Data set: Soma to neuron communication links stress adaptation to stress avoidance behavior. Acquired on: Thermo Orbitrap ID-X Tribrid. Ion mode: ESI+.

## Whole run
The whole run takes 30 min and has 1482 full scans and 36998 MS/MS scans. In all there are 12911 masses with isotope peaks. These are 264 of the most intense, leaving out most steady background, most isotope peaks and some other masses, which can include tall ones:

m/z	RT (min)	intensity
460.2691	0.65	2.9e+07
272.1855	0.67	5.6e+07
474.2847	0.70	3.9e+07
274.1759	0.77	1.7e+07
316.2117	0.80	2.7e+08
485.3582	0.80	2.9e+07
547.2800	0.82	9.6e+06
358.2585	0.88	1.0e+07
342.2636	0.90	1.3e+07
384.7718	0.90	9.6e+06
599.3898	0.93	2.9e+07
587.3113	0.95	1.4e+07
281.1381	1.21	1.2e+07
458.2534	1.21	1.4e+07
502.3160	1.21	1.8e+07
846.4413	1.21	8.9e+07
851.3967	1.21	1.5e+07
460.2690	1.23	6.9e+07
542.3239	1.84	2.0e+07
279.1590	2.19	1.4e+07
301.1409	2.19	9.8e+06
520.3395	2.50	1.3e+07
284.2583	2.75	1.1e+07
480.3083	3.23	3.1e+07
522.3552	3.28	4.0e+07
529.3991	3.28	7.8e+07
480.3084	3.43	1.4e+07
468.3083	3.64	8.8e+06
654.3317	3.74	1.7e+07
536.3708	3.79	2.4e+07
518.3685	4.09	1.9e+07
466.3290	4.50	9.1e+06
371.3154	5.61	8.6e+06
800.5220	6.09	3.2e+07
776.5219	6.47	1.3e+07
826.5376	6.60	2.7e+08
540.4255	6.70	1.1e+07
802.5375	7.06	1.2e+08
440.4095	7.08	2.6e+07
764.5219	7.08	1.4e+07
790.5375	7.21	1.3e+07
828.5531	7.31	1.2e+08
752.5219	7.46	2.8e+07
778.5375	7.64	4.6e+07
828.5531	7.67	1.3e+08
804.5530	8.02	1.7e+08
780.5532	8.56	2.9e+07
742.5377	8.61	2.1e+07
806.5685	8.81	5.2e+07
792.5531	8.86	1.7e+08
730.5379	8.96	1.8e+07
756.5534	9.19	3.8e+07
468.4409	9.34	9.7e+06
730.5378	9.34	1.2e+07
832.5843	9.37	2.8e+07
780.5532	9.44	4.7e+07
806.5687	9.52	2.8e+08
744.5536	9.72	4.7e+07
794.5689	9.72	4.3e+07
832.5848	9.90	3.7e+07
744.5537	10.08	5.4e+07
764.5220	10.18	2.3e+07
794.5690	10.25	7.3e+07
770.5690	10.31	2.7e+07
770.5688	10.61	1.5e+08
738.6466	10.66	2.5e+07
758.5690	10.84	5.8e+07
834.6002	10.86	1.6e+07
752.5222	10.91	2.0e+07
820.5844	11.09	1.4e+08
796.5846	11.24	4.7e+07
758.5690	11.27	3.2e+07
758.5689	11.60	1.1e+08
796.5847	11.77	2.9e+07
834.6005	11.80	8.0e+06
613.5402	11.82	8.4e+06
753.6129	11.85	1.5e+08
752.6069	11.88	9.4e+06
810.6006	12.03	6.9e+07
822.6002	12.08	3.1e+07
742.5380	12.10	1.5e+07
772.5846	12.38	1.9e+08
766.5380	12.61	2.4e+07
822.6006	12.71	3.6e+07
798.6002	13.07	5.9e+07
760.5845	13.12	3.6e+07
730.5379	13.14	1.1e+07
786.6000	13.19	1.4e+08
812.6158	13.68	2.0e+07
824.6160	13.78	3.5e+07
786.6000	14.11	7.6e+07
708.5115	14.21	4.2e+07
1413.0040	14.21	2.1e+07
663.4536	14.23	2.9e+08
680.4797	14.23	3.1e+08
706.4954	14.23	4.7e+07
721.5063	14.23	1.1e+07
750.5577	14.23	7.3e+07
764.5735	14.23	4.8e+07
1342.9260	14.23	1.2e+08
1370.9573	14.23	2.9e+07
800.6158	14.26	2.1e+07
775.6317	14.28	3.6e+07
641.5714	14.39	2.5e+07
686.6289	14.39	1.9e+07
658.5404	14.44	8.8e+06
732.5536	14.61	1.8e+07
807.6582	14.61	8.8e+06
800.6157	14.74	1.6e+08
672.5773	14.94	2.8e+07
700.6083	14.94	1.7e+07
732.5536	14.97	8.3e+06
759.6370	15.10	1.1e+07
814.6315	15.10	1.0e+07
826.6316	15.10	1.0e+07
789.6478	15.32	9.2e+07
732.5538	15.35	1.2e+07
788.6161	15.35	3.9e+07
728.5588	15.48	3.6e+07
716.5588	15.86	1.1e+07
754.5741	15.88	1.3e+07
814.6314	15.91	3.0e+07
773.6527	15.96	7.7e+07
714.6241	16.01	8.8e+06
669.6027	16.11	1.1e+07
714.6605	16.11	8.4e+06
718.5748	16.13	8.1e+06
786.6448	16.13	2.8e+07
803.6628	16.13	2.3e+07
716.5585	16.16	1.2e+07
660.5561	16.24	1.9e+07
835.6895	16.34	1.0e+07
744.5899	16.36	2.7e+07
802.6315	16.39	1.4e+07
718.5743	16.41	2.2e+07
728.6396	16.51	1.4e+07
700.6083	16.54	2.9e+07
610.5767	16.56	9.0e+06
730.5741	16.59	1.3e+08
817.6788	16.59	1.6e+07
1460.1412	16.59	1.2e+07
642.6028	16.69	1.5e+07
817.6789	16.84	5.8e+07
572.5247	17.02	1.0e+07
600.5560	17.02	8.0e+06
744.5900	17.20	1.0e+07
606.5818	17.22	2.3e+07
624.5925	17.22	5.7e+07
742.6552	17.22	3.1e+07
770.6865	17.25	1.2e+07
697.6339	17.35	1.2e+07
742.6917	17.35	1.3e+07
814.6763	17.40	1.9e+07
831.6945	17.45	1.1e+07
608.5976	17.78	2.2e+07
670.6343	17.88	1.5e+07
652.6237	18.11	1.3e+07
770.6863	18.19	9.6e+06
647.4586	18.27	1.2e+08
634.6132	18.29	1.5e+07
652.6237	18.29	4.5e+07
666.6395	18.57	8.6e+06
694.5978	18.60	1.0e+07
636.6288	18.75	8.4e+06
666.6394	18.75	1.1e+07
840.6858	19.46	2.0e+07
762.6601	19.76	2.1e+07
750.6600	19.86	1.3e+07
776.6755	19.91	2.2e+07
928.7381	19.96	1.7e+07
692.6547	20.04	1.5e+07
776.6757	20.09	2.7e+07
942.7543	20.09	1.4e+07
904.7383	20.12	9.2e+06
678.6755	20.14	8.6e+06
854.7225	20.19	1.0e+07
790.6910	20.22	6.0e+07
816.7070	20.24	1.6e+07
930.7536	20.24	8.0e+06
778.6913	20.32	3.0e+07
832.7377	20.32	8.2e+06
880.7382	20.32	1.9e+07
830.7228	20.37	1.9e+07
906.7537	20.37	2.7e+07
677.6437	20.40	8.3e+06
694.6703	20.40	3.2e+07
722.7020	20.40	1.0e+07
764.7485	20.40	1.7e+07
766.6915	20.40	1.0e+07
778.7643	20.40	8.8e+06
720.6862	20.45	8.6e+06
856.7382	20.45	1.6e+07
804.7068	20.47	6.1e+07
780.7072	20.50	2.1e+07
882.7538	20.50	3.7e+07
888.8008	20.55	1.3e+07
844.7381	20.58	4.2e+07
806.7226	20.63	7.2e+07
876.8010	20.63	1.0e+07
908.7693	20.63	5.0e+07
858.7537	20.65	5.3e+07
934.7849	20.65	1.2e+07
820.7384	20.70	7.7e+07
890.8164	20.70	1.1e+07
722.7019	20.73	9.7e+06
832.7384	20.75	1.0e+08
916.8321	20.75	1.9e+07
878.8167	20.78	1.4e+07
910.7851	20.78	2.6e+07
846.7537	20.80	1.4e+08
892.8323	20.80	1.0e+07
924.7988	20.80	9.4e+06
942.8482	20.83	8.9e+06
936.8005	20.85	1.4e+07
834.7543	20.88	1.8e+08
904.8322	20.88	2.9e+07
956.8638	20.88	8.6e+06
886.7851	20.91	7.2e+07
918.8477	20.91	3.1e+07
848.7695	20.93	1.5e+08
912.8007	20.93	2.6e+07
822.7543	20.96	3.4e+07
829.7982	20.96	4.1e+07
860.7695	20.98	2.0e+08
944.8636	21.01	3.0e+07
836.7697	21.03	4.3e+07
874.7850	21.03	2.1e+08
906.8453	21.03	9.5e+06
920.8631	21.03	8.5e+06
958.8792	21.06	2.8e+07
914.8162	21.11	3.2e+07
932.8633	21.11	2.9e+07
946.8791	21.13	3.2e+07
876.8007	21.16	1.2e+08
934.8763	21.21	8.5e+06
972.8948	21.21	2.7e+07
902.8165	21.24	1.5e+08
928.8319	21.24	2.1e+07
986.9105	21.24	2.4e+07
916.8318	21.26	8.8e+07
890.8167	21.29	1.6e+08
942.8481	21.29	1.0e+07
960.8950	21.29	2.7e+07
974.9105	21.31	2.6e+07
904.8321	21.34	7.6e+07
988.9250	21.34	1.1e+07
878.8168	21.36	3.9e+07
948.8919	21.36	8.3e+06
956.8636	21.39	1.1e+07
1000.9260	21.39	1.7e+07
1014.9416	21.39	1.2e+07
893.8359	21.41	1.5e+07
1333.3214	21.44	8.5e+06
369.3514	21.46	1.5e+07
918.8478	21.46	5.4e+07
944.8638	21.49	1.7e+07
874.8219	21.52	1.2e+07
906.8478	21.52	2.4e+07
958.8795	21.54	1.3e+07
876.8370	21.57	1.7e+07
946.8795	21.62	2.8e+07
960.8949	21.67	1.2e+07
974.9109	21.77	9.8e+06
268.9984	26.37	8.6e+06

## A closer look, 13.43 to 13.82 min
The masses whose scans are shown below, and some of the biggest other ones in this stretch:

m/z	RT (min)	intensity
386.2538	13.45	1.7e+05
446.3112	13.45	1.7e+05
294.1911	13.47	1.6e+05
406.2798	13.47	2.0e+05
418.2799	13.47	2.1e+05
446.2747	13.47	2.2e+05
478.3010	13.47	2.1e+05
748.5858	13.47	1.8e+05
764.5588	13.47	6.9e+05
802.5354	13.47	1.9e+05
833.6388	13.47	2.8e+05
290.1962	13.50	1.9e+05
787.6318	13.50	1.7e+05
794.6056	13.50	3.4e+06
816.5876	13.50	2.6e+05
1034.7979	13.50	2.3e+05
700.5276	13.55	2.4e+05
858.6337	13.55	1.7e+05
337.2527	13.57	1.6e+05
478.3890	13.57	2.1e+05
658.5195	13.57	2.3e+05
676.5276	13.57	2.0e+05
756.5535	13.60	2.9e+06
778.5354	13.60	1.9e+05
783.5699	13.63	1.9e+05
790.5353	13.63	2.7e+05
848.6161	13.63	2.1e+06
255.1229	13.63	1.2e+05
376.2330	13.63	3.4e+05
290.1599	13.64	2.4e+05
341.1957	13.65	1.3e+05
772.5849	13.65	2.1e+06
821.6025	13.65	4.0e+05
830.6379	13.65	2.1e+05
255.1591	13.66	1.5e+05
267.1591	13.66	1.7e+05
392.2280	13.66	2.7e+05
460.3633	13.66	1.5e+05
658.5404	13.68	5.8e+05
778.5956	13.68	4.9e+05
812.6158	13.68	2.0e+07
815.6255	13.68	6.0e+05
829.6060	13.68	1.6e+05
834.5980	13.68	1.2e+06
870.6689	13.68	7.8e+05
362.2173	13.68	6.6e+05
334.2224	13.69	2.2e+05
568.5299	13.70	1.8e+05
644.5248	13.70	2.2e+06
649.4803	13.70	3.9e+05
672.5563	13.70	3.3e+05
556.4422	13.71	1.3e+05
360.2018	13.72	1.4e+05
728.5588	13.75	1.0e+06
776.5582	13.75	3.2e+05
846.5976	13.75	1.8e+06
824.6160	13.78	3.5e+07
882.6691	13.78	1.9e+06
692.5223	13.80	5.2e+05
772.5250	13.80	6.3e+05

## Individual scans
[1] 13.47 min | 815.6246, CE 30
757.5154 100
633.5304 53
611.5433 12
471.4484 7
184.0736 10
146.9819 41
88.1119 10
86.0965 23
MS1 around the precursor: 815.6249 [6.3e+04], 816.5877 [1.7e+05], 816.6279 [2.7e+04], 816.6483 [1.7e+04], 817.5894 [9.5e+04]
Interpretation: Best ion formula, uncertain: C45H88N2O8P+. This ion alone may not settle the call. Much of the strong signal is not assigned to this ion.

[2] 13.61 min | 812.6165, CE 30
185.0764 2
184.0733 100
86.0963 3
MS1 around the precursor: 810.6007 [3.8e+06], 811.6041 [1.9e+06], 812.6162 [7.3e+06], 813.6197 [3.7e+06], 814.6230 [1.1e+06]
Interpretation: [M+H]+ of PC 38:3, C46H86NO8P. (p = 0.96).
Fragment ions: 184.0733 C5H15NO4P+

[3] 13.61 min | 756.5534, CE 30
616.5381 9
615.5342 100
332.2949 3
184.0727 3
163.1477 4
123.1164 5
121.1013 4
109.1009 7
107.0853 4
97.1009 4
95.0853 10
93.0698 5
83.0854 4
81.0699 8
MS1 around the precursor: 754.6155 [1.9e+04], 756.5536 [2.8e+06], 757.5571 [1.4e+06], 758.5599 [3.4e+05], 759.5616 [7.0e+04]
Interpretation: [M+H]+ of PE 37:3, C42H78NO8P (rule-based lipid annotation). Sum composition; the individual chains are not resolved.
Fragment ions: 81.0699 C6H9+; 83.0854 C6H11+; 93.0698 C7H9+; 95.0853 C7H11+; 97.1009 C7H13+; 109.1009 C8H13+; 123.1164 C9H15+; 615.5342 C40H71O4+ (loss of C2H8NO4P)

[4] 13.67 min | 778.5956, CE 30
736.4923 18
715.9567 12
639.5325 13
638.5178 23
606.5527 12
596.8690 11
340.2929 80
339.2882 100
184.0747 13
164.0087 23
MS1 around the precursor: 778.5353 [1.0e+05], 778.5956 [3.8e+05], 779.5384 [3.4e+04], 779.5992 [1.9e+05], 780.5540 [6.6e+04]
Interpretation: Best ion formula, uncertain: C42H85NO9P+.

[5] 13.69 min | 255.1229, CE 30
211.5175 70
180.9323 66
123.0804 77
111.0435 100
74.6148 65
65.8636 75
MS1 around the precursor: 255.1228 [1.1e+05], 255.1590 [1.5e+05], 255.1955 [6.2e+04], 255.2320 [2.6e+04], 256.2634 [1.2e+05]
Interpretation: Best ion formula, uncertain: C13H19O5+. This scan alone may not settle the call. Much of the strong signal is not assigned to this ion. The spectrum may be mixed.

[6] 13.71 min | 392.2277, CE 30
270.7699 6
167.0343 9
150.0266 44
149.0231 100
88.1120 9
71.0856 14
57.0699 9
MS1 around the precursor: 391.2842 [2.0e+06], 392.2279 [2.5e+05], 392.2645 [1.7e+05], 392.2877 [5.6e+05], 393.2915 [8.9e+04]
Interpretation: Best ion formula, uncertain: C18H34NO8+. This ion alone may not settle the call. (p = 0.76) The spectrum may be mixed.
Fragment ions: 57.0699 C4H9+; 71.0856 C5H11+; 88.1120 C5H14N+; 149.0231 C8H5O3+; 167.0343 C8H7O4+

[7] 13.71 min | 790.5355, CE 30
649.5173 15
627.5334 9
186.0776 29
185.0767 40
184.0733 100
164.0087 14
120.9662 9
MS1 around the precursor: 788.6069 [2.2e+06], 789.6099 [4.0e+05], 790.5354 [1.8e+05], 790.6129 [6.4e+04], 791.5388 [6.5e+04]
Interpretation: Best ion formula, uncertain: C43H78NNaO8P+. This scan alone may not settle the call. (p = 0.76).
Fragment ions: 164.0087 C2H8NNaO4P+; 627.5334 C41H71O4+ (loss of C2H7NNaO4P)

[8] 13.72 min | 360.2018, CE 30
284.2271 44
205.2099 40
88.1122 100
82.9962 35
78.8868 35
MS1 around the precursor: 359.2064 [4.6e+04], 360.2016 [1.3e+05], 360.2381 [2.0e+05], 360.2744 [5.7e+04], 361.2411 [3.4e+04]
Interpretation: Best ion formula, uncertain: C17H30NO7+. This ion alone may not settle the call. The spectrum may be mixed.

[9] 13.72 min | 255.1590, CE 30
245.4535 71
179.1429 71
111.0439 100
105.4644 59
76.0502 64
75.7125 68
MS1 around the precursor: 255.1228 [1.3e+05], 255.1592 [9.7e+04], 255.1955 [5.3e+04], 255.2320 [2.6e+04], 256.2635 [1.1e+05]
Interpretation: Best ion formula, uncertain: C14H23O4+. Much of the strong signal is not assigned to this ion. The spectrum may be mixed.

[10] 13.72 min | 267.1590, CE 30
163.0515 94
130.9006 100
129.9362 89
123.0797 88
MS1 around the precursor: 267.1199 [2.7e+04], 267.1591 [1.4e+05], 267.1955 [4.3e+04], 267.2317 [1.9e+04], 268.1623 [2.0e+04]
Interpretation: Best ion formula, uncertain: C15H23O4+. This scan alone may not settle the call. Much of the strong signal is not assigned to this ion.

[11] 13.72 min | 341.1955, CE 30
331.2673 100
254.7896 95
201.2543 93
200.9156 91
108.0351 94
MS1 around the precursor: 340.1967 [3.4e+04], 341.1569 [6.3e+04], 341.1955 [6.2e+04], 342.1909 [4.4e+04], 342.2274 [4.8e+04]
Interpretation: Best ion formula, uncertain: C18H29O6+. This scan alone may not settle the call. Much of the strong signal is not assigned to this ion. The spectrum may be mixed.

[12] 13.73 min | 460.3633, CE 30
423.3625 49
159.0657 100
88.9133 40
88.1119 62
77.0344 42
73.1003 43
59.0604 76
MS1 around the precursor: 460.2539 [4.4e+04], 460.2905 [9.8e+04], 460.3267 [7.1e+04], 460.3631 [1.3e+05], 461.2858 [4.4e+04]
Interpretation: Ion formula C25H50NO6+; adduct and structure open. This scan alone may not settle the call. Much of the strong signal is not assigned to this ion. The spectrum may be mixed.

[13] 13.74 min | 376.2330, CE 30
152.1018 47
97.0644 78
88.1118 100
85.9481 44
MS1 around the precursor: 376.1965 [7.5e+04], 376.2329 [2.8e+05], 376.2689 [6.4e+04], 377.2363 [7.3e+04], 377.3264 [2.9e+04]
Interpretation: Best ion formula, uncertain: C18H34NO7+. This scan alone may not settle the call. (p = 0.86).
Fragment ions: 88.1118 C5H14N+; 97.0644 C6H9O+

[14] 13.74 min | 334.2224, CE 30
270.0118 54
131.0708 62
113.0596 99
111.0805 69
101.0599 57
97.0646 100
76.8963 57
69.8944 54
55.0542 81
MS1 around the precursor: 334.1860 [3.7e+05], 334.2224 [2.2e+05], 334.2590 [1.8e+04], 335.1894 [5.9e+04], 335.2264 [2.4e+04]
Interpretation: Best ion formula, uncertain: C16H32NO6+. (p = 0.77) The spectrum may be mixed.
Fragment ions: 55.0542 C4H7+; 97.0646 C6H9O+; 101.0599 C5H9O2+; 111.0805 C7H11O+; 113.0596 C6H9O2+; 131.0708 C6H11O3+

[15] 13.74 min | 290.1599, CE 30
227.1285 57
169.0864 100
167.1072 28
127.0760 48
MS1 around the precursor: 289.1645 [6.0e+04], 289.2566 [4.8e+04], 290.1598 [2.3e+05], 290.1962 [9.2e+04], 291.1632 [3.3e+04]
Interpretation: C13H24NO6+; most likely C13H20O6 as [M+NH4]+. No structure assigned. This scan alone may not settle the call. (p = 0.79).
Fragment ions: 127.0760 C7H11O2+ (loss of C6H13NO4); 167.1072 C10H15O2+ (loss of C3H9NO4); 169.0864 C9H13O3+ (loss of C4H11NO3)

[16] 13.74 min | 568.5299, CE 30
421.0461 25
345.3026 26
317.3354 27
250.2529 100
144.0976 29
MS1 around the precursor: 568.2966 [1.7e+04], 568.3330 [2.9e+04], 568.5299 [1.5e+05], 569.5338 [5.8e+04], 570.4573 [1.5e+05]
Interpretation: Ion formula C35H70NO4+; adduct and structure open.

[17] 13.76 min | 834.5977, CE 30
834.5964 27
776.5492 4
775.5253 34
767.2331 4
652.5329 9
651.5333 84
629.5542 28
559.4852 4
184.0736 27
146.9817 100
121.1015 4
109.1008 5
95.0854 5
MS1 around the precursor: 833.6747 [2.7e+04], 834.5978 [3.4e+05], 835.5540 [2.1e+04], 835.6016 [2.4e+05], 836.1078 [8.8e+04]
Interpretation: Best ion formula, uncertain: C46H86NNaO8P+. (p = 0.59). Class: Glycerophospholipids.
Fragment ions: 95.0854 C7H11+; 109.1008 C8H13+; 146.9817 C2H5NaO4P+; 651.5333 C43H71O4+; 775.5253 C43H77NaO8P+ (loss of C3H9N); 834.5964 precursor

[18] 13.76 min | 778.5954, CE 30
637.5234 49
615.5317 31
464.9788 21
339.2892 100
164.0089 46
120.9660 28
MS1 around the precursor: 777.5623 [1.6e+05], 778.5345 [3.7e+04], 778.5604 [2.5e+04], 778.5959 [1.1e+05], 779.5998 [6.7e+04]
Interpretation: Best ion formula, uncertain: C42H85NO9P+. This scan alone may not settle the call.

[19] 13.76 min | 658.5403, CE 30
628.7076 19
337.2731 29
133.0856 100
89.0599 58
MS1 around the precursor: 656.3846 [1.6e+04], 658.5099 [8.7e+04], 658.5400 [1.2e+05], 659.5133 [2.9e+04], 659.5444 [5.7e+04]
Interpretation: C41H72NO5+; most likely C41H68O5 as [M+NH4]+. No structure assigned. (p = 0.87). Class: Glycerolipids.
Fragment ions: 337.2731 C21H37O3+

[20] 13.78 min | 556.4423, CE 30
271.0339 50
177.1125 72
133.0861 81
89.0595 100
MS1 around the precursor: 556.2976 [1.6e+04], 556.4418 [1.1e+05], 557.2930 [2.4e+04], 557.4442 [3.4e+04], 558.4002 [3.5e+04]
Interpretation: C28H62NO9+; most likely C28H58O9 as [M+NH4]+. No structure assigned. (p = 0.75). Class: Organooxygen compounds.
Fragment ions: 89.0595 C4H9O2+; 133.0861 C6H13O3+; 177.1125 C8H17O4+
Ranked candidates for C28H58O9 [M+NH4]+: Octaethylene glycol monododecyl ether, CCCCCCCCCCCCOCCOCCOCCOCCOCCOCCOCCOCCO 30%; CCCCCCOCCOCCOCCOCCOCCOCCOCCOCCOCCCCCC 5%; CCCCCCCOCCOCCOCCOCCOCCOCCOCCOCCOCCCCC 4%; not listed 61%

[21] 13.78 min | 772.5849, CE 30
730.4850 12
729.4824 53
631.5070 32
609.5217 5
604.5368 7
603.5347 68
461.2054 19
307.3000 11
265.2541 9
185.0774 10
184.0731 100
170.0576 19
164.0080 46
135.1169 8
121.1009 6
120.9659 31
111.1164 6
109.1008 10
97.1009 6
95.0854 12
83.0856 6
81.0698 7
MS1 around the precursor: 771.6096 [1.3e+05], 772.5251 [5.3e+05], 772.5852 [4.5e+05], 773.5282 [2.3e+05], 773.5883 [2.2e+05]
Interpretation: C43H83NO8P+; most likely C43H82NO8P as [M+H]+. No structure assigned. The spectrum may be mixed.

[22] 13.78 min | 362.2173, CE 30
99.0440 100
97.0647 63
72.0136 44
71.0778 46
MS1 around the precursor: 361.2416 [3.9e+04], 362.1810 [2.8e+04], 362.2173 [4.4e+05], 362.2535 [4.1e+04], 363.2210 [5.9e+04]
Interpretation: Best ion formula, uncertain: C17H32NO7+. (p = 0.68).
Fragment ions: 97.0647 C6H9O+; 99.0440 C5H7O2+
Ranked candidates for C17H28O7 [M+NH4]+: [6-oxo-6-(2-prop-2-enoyloxyethoxy)hexyl] 6-hydroxyhexanoate, C=CC(=O)OCCOC(=O)CCCCCOC(=O)CCCCCO 34%; not listed 66%

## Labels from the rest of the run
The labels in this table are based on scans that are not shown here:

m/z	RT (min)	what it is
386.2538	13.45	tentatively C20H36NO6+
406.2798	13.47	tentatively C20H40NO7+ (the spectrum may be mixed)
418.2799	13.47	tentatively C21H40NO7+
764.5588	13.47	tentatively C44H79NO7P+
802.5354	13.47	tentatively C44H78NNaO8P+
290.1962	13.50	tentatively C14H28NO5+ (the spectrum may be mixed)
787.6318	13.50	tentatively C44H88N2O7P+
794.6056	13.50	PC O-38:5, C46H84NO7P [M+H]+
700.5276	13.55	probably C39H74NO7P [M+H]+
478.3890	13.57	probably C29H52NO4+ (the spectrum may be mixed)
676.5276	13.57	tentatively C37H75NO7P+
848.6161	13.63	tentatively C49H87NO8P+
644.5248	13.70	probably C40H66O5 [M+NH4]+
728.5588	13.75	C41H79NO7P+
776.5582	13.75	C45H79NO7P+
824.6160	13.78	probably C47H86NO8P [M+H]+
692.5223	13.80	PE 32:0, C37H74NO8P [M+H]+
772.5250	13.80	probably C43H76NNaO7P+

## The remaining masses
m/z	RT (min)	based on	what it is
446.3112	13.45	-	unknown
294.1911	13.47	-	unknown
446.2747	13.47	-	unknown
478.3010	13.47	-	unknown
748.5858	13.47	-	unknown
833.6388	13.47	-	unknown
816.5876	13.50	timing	probably [M+Na]+ of the molecule that gives 794.6056 (PC O-38:5)
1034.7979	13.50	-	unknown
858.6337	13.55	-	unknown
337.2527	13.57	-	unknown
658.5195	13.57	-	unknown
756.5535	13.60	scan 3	PE 37:3, C42H78NO8P [M+H]+
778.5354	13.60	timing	probably [M+Na]+ of the molecule that gives 756.5535 (PE 37:3)
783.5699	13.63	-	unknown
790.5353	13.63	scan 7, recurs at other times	tentatively C43H78NNaO8P+ (perhaps background, or a peak's tail)
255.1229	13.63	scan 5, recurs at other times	tentatively C13H19O5+ (the spectrum may be mixed) (perhaps background, or a peak's tail)
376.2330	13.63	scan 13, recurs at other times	tentatively C18H34NO7+ (perhaps background, or a peak's tail)
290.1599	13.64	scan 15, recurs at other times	probably C13H20O6 [M+NH4]+ (perhaps background, or a peak's tail)
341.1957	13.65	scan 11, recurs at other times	tentatively C18H29O6+ (the spectrum may be mixed) (perhaps background, or a peak's tail)
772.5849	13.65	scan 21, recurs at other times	probably C43H82NO8P [M+H]+ (the spectrum may be mixed) (perhaps background, or a peak's tail)
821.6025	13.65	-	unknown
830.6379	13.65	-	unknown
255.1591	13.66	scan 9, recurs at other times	tentatively C14H23O4+ (the spectrum may be mixed) (perhaps background, or a peak's tail)
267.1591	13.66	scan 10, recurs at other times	tentatively C15H23O4+ (the spectrum may be mixed) (perhaps background, or a peak's tail)
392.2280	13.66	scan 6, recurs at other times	tentatively C18H34NO8+ (the spectrum may be mixed) (perhaps background, or a peak's tail)
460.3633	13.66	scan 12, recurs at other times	probably C25H50NO6+ (the spectrum may be mixed) (perhaps background, or a peak's tail)
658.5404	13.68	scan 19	probably C41H68O5 [M+NH4]+
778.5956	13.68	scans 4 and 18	tentatively C42H85NO9P+
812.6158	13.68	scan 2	PC 38:3, C46H86NO8P [M+H]+
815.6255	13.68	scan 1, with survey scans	probably an isotope peak of 812.6158, and not the ion that its scan alone suggests
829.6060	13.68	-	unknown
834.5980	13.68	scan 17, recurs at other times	tentatively C46H86NNaO8P+ (perhaps background, or a peak's tail)
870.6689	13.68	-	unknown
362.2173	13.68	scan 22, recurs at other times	tentatively C17H32NO7+ (perhaps background, or a peak's tail)
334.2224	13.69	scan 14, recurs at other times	tentatively C16H32NO6+ (the spectrum may be mixed) (perhaps background, or a peak's tail)
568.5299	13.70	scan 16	probably C35H70NO4+
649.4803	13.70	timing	probably [M+Na]+ of the molecule that gives 644.5248 (C40H66O5)
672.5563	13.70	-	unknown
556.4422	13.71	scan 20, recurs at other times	probably C28H58O9 [M+NH4]+ (perhaps background, or a peak's tail)
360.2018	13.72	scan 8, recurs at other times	tentatively C17H30NO7+ (the spectrum may be mixed) (perhaps background, or a peak's tail)
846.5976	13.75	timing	probably [M+Na]+ of the molecule that gives 824.6160 (C47H86NO8P)
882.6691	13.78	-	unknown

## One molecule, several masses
- At 13.50 min, 2 masses probably come from one molecule, PC O-38:5 (C46H84NO7P): 794.6056 [M+H]+ and 816.5876 [M+Na]+.
- At 13.60 min, 2 masses probably come from one molecule, PE 37:3 (C42H78NO8P): 756.5535 [M+H]+ and 778.5354 [M+Na]+.
- At 13.70 min, 2 masses probably come from one molecule, C40H66O5: 644.5248 [M+NH4]+ and 649.4803 [M+Na]+.
- At 13.78 min, 2 masses probably come from one molecule, C47H86NO8P: 824.6160 [M+H]+ and 846.5976 [M+Na]+.